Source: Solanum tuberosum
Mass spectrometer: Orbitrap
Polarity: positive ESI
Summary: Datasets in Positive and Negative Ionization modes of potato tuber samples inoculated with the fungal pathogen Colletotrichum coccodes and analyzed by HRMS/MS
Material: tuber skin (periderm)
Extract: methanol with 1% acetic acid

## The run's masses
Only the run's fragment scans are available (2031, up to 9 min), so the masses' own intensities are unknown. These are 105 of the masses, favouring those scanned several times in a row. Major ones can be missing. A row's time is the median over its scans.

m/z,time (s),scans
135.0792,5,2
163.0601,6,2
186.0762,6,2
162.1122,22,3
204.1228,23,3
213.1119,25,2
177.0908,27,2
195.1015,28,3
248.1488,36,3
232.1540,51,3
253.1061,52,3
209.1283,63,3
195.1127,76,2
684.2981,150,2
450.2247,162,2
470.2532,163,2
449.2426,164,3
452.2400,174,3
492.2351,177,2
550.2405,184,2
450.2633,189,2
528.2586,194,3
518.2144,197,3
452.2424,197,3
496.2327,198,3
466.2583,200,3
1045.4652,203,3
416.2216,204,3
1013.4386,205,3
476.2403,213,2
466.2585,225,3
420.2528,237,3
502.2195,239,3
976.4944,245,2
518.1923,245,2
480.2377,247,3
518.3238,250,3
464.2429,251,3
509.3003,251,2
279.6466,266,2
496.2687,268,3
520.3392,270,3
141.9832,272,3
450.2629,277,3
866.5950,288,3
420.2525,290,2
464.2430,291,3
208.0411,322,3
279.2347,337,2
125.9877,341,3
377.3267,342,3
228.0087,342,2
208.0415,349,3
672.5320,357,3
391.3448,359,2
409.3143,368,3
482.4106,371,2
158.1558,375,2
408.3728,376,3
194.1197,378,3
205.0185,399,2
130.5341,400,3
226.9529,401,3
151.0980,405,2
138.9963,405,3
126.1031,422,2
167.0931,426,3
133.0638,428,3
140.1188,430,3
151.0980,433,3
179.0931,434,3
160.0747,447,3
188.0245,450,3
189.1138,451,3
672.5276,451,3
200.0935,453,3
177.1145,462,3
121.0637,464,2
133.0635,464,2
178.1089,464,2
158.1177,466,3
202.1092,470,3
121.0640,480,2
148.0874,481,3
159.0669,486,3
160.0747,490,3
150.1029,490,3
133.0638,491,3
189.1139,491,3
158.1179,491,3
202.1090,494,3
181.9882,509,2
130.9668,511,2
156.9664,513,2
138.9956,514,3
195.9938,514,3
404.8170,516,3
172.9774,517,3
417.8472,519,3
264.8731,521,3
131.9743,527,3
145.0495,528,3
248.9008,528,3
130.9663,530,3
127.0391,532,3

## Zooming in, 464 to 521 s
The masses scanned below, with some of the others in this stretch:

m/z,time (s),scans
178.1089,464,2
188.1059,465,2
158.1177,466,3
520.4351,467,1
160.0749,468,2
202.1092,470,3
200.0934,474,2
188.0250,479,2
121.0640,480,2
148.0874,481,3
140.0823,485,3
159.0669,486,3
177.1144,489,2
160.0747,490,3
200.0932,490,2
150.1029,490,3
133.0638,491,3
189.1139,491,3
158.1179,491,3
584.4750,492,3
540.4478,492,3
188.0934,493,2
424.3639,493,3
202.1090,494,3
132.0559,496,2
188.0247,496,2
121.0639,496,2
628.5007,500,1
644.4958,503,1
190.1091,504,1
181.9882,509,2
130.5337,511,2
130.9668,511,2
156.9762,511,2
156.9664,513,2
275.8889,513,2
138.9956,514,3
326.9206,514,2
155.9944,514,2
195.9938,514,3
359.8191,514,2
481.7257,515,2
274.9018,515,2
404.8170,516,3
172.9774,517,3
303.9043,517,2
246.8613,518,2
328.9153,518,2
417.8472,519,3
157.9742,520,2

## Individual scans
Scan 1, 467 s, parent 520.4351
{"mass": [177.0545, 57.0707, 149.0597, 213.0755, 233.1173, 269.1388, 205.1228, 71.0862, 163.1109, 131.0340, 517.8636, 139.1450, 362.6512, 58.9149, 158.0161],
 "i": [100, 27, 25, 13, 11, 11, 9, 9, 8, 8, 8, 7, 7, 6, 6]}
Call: Ion C32H58NO4+, likely [M+NH4]+ of C32H54O4; structure open.

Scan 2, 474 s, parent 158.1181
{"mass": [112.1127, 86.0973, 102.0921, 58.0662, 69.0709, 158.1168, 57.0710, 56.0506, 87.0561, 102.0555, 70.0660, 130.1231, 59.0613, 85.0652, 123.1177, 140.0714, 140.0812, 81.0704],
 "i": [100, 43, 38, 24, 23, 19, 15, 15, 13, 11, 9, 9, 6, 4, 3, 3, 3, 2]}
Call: Ion C8H16NO2+, likely [M+H]+ of C8H15NO2; structure open. Likely class: Carboxylic acids and derivatives.

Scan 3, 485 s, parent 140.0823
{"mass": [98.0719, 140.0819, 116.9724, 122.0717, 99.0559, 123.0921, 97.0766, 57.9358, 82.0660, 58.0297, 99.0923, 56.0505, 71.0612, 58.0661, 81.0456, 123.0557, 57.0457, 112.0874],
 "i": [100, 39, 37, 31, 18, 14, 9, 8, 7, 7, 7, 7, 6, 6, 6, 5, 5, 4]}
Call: Precursor loses H2O to 122.0717, C2H2O to 98.0719. Ion C6H10N3O+, likely [M+H]+ of C6H9N3O; structure open.

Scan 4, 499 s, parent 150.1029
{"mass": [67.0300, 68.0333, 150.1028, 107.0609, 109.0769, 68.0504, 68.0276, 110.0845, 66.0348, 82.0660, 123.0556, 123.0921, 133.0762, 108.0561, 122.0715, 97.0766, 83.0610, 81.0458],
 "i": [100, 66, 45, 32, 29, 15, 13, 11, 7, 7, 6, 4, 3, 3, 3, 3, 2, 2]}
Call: Ion C8H12N3+, likely [M+H]+ of C8H11N3; structure open.
Chance of each structure for C8H11N3 [M+H]+: Cc1cc(N2CC2)nc(C)n1 (in silico): 12%; other: 88%

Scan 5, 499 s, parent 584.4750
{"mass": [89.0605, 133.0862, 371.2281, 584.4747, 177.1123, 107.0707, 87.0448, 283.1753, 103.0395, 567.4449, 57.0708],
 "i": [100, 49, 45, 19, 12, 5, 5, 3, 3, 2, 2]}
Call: [M+NH4]+ of C30H62O9; a weak lead is CCCCCCCCCCCCCCOCCOCCOCCOCCOCCOCCOCCOCCO or something close to it. Likely class: Organooxygen compounds.

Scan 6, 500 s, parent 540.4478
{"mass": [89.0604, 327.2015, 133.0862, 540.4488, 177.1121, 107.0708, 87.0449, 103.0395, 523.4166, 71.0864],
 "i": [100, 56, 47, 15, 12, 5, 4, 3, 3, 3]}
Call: [M+NH4]+ of C28H58O8; a weak lead is CCCCCCCCCCCCCCOCCOCCOCCOCCOCCOCCOCCO or something close to it. Likely class: Organooxygen compounds.

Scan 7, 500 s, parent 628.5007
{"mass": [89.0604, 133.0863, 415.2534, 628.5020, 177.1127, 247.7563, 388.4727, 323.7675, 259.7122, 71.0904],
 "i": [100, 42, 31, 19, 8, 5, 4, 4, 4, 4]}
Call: [M+NH4]+ of C32H66O10; a weak lead is CCCCCCCCCCCCCCOCCOCCOCCOCCOCCOCCOCCOCCOCCO or something close to it. Likely class: Organooxygen compounds.

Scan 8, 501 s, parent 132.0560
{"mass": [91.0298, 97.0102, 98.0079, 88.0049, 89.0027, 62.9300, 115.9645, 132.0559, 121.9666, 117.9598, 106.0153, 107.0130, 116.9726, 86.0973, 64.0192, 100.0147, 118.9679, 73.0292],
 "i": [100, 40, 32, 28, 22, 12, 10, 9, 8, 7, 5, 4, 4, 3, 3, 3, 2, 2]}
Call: Composition C7H6N3+; not identified further. Possibly formed in the source.

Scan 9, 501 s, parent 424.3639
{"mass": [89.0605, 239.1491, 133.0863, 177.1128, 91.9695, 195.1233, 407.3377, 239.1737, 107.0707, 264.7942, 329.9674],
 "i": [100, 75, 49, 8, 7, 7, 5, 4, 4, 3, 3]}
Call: [M+NH4]+ of C22H46O6; probably Laureth-5, CCCCCCCCCCCCOCCOCCOCCOCCOCCO or a near isomer. Likely class: Organooxygen compounds.
Chance of each structure for C22H46O6 [M+NH4]+: Laureth-5, CCCCCCCCCCCCOCCOCCOCCOCCOCCO: 48%; CCCCCCCCCCC(C)OCCOCCOCCOCCOCCO: 17%; CCCCCCCCCC(CC)OCCOCCOCCOCCOCCO: 9%; CCCCCCCC(CCCC)OCCOCCOCCOCCOCCO: 4%; other: 22%

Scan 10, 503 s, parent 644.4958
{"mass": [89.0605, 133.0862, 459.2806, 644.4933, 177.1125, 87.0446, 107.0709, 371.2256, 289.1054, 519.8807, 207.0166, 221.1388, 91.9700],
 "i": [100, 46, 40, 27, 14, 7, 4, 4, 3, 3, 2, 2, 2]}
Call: Ion C32H70NO11+, likely [M+NH4]+ of C32H66O11; structure open.
Chance of each structure for C32H66O11 [M+NH4]+: CCCCCCCCCCCCOCCOCCOCCOCCOCCOCCOCCOCCOCCOCCO: 37%; CC(C)CC(C)CC(CC(C)C)OCCOCCOCCOCCOCCOCCOCCOCCOCCOCCO: 6%; CCCCCCCCCCC(C)OCCOCCOCCOCCOCCOCCOCCOCCOCCOCCO (in silico): 4%; other: 53%

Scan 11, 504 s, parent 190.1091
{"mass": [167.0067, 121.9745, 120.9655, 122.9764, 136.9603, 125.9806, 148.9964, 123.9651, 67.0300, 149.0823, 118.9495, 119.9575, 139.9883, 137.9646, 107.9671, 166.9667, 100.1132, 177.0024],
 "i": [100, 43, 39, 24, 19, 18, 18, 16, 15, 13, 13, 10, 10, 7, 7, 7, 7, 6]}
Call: Composition C9H12N5+; not identified further. This scan alone may not settle the call. Some main peaks are unassigned, so the spectrum may be mixed.

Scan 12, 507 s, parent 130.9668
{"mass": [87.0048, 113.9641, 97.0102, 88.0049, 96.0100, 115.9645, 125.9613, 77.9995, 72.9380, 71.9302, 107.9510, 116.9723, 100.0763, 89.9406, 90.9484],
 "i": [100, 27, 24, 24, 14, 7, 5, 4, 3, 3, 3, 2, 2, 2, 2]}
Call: Likely iron adduct ion: FeC2H5NO2+.

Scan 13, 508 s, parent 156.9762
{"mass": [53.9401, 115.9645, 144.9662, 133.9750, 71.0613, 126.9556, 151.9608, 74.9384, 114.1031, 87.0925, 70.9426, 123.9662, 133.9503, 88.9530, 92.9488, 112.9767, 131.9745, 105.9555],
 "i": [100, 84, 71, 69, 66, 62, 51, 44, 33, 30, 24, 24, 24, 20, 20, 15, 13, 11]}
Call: Reads as inorganic or metal-containing ion.

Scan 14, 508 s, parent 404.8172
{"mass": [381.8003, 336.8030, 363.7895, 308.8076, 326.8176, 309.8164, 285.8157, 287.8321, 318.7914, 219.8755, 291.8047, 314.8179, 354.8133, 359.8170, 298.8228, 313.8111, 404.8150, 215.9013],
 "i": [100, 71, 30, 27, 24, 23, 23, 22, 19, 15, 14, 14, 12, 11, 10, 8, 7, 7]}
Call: Reads as inorganic or metal-containing ion.

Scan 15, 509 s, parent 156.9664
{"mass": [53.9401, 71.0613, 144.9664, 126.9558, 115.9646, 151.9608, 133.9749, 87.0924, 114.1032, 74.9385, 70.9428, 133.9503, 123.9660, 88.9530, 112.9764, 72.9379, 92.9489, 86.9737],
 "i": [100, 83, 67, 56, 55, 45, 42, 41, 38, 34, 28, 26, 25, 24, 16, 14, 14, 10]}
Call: Reads as inorganic or metal-containing ion.

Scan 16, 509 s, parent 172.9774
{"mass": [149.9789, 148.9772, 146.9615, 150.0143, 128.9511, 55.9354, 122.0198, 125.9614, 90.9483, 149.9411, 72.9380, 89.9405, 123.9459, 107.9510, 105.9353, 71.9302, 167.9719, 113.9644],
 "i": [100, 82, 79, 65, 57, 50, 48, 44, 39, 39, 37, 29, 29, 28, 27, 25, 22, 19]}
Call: Reads as inorganic or metal-containing ion.

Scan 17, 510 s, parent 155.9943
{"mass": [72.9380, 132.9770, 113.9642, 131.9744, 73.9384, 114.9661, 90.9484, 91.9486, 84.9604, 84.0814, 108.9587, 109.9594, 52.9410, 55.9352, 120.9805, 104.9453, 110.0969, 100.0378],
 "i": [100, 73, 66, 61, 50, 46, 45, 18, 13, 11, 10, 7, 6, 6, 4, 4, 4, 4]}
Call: Reads as inorganic or metal-containing ion.

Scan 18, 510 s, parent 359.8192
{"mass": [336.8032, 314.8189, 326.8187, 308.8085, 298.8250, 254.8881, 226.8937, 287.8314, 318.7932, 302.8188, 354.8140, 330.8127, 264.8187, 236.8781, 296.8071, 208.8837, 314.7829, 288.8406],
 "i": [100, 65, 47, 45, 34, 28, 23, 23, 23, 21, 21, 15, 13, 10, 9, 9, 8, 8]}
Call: Reads as inorganic or metal-containing ion.

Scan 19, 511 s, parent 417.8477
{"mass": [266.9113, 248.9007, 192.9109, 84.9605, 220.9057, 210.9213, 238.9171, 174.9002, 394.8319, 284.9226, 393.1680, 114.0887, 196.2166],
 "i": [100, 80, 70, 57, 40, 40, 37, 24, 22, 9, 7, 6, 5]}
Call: Reads as inorganic or metal-containing ion.

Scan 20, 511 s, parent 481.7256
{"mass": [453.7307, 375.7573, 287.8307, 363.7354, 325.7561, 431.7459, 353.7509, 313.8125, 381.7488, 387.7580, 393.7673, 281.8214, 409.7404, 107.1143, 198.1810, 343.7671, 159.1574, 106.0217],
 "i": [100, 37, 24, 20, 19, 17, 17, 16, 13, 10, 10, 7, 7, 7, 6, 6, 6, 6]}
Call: Reads as inorganic or metal-containing ion.

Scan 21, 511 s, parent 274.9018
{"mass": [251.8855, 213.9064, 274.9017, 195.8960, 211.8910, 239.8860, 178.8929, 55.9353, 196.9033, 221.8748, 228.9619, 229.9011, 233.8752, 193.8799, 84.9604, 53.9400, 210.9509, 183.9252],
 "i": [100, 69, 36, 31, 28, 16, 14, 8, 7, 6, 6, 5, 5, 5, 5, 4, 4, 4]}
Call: Reads as inorganic or metal-containing ion.

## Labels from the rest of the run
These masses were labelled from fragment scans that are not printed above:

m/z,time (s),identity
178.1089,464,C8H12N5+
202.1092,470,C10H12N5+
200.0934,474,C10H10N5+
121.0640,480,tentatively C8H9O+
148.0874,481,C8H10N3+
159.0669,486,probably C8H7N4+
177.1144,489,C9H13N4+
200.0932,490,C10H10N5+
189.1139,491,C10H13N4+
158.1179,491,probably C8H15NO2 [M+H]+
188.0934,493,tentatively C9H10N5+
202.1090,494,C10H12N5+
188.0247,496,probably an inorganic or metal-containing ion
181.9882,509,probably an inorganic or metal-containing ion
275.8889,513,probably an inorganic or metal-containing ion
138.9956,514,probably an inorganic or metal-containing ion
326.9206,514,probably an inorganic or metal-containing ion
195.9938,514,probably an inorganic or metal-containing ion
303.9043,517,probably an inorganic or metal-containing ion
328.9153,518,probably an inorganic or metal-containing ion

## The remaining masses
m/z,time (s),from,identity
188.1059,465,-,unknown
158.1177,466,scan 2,probably C8H15NO2 [M+H]+
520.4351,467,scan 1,probably C32H54O4 [M+NH4]+
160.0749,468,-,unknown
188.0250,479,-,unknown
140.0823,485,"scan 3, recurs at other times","probably C6H9N3O [M+H]+ (perhaps background, or a peak's tail)"
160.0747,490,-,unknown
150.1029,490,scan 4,probably C8H11N3 [M+H]+
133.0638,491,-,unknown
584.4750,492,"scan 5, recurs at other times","tentatively CCCCCCCCCCCCCCOCCOCCOCCOCCOCCOCCOCCOCCO or an isomer, C30H62O9 [M+NH4]+, usually a lab contaminant (perhaps background, or a peak's tail)"
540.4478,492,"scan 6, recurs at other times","tentatively CCCCCCCCCCCCCCOCCOCCOCCOCCOCCOCCOCCO or an isomer, C28H58O8 [M+NH4]+, usually a lab contaminant (perhaps background, or a peak's tail)"
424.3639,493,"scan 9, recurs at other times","likely Laureth-5 or an isomer, C22H46O6 [M+NH4]+, usually a lab contaminant (perhaps background, or a peak's tail)"
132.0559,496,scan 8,probably C7H6N3+
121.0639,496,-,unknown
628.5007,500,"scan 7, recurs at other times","tentatively CCCCCCCCCCCCCCOCCOCCOCCOCCOCCOCCOCCOCCOCCO or an isomer, C32H66O10 [M+NH4]+, usually a lab contaminant (perhaps background, or a peak's tail)"
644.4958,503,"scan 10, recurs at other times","probably C32H66O11 [M+NH4]+ (perhaps background, or a peak's tail)"
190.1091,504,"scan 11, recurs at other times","probably C9H12N5+ (the spectrum may be mixed) (perhaps background, or a peak's tail)"
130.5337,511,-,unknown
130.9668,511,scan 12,probably an iron adduct ion
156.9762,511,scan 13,probably an inorganic or metal-containing ion
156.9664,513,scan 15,probably an inorganic or metal-containing ion
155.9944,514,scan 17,probably an inorganic or metal-containing ion
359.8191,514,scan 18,probably an inorganic or metal-containing ion
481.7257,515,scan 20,probably an inorganic or metal-containing ion
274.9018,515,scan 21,probably an inorganic or metal-containing ion
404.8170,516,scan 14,probably an inorganic or metal-containing ion
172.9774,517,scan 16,probably an inorganic or metal-containing ion
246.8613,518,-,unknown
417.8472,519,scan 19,probably an inorganic or metal-containing ion
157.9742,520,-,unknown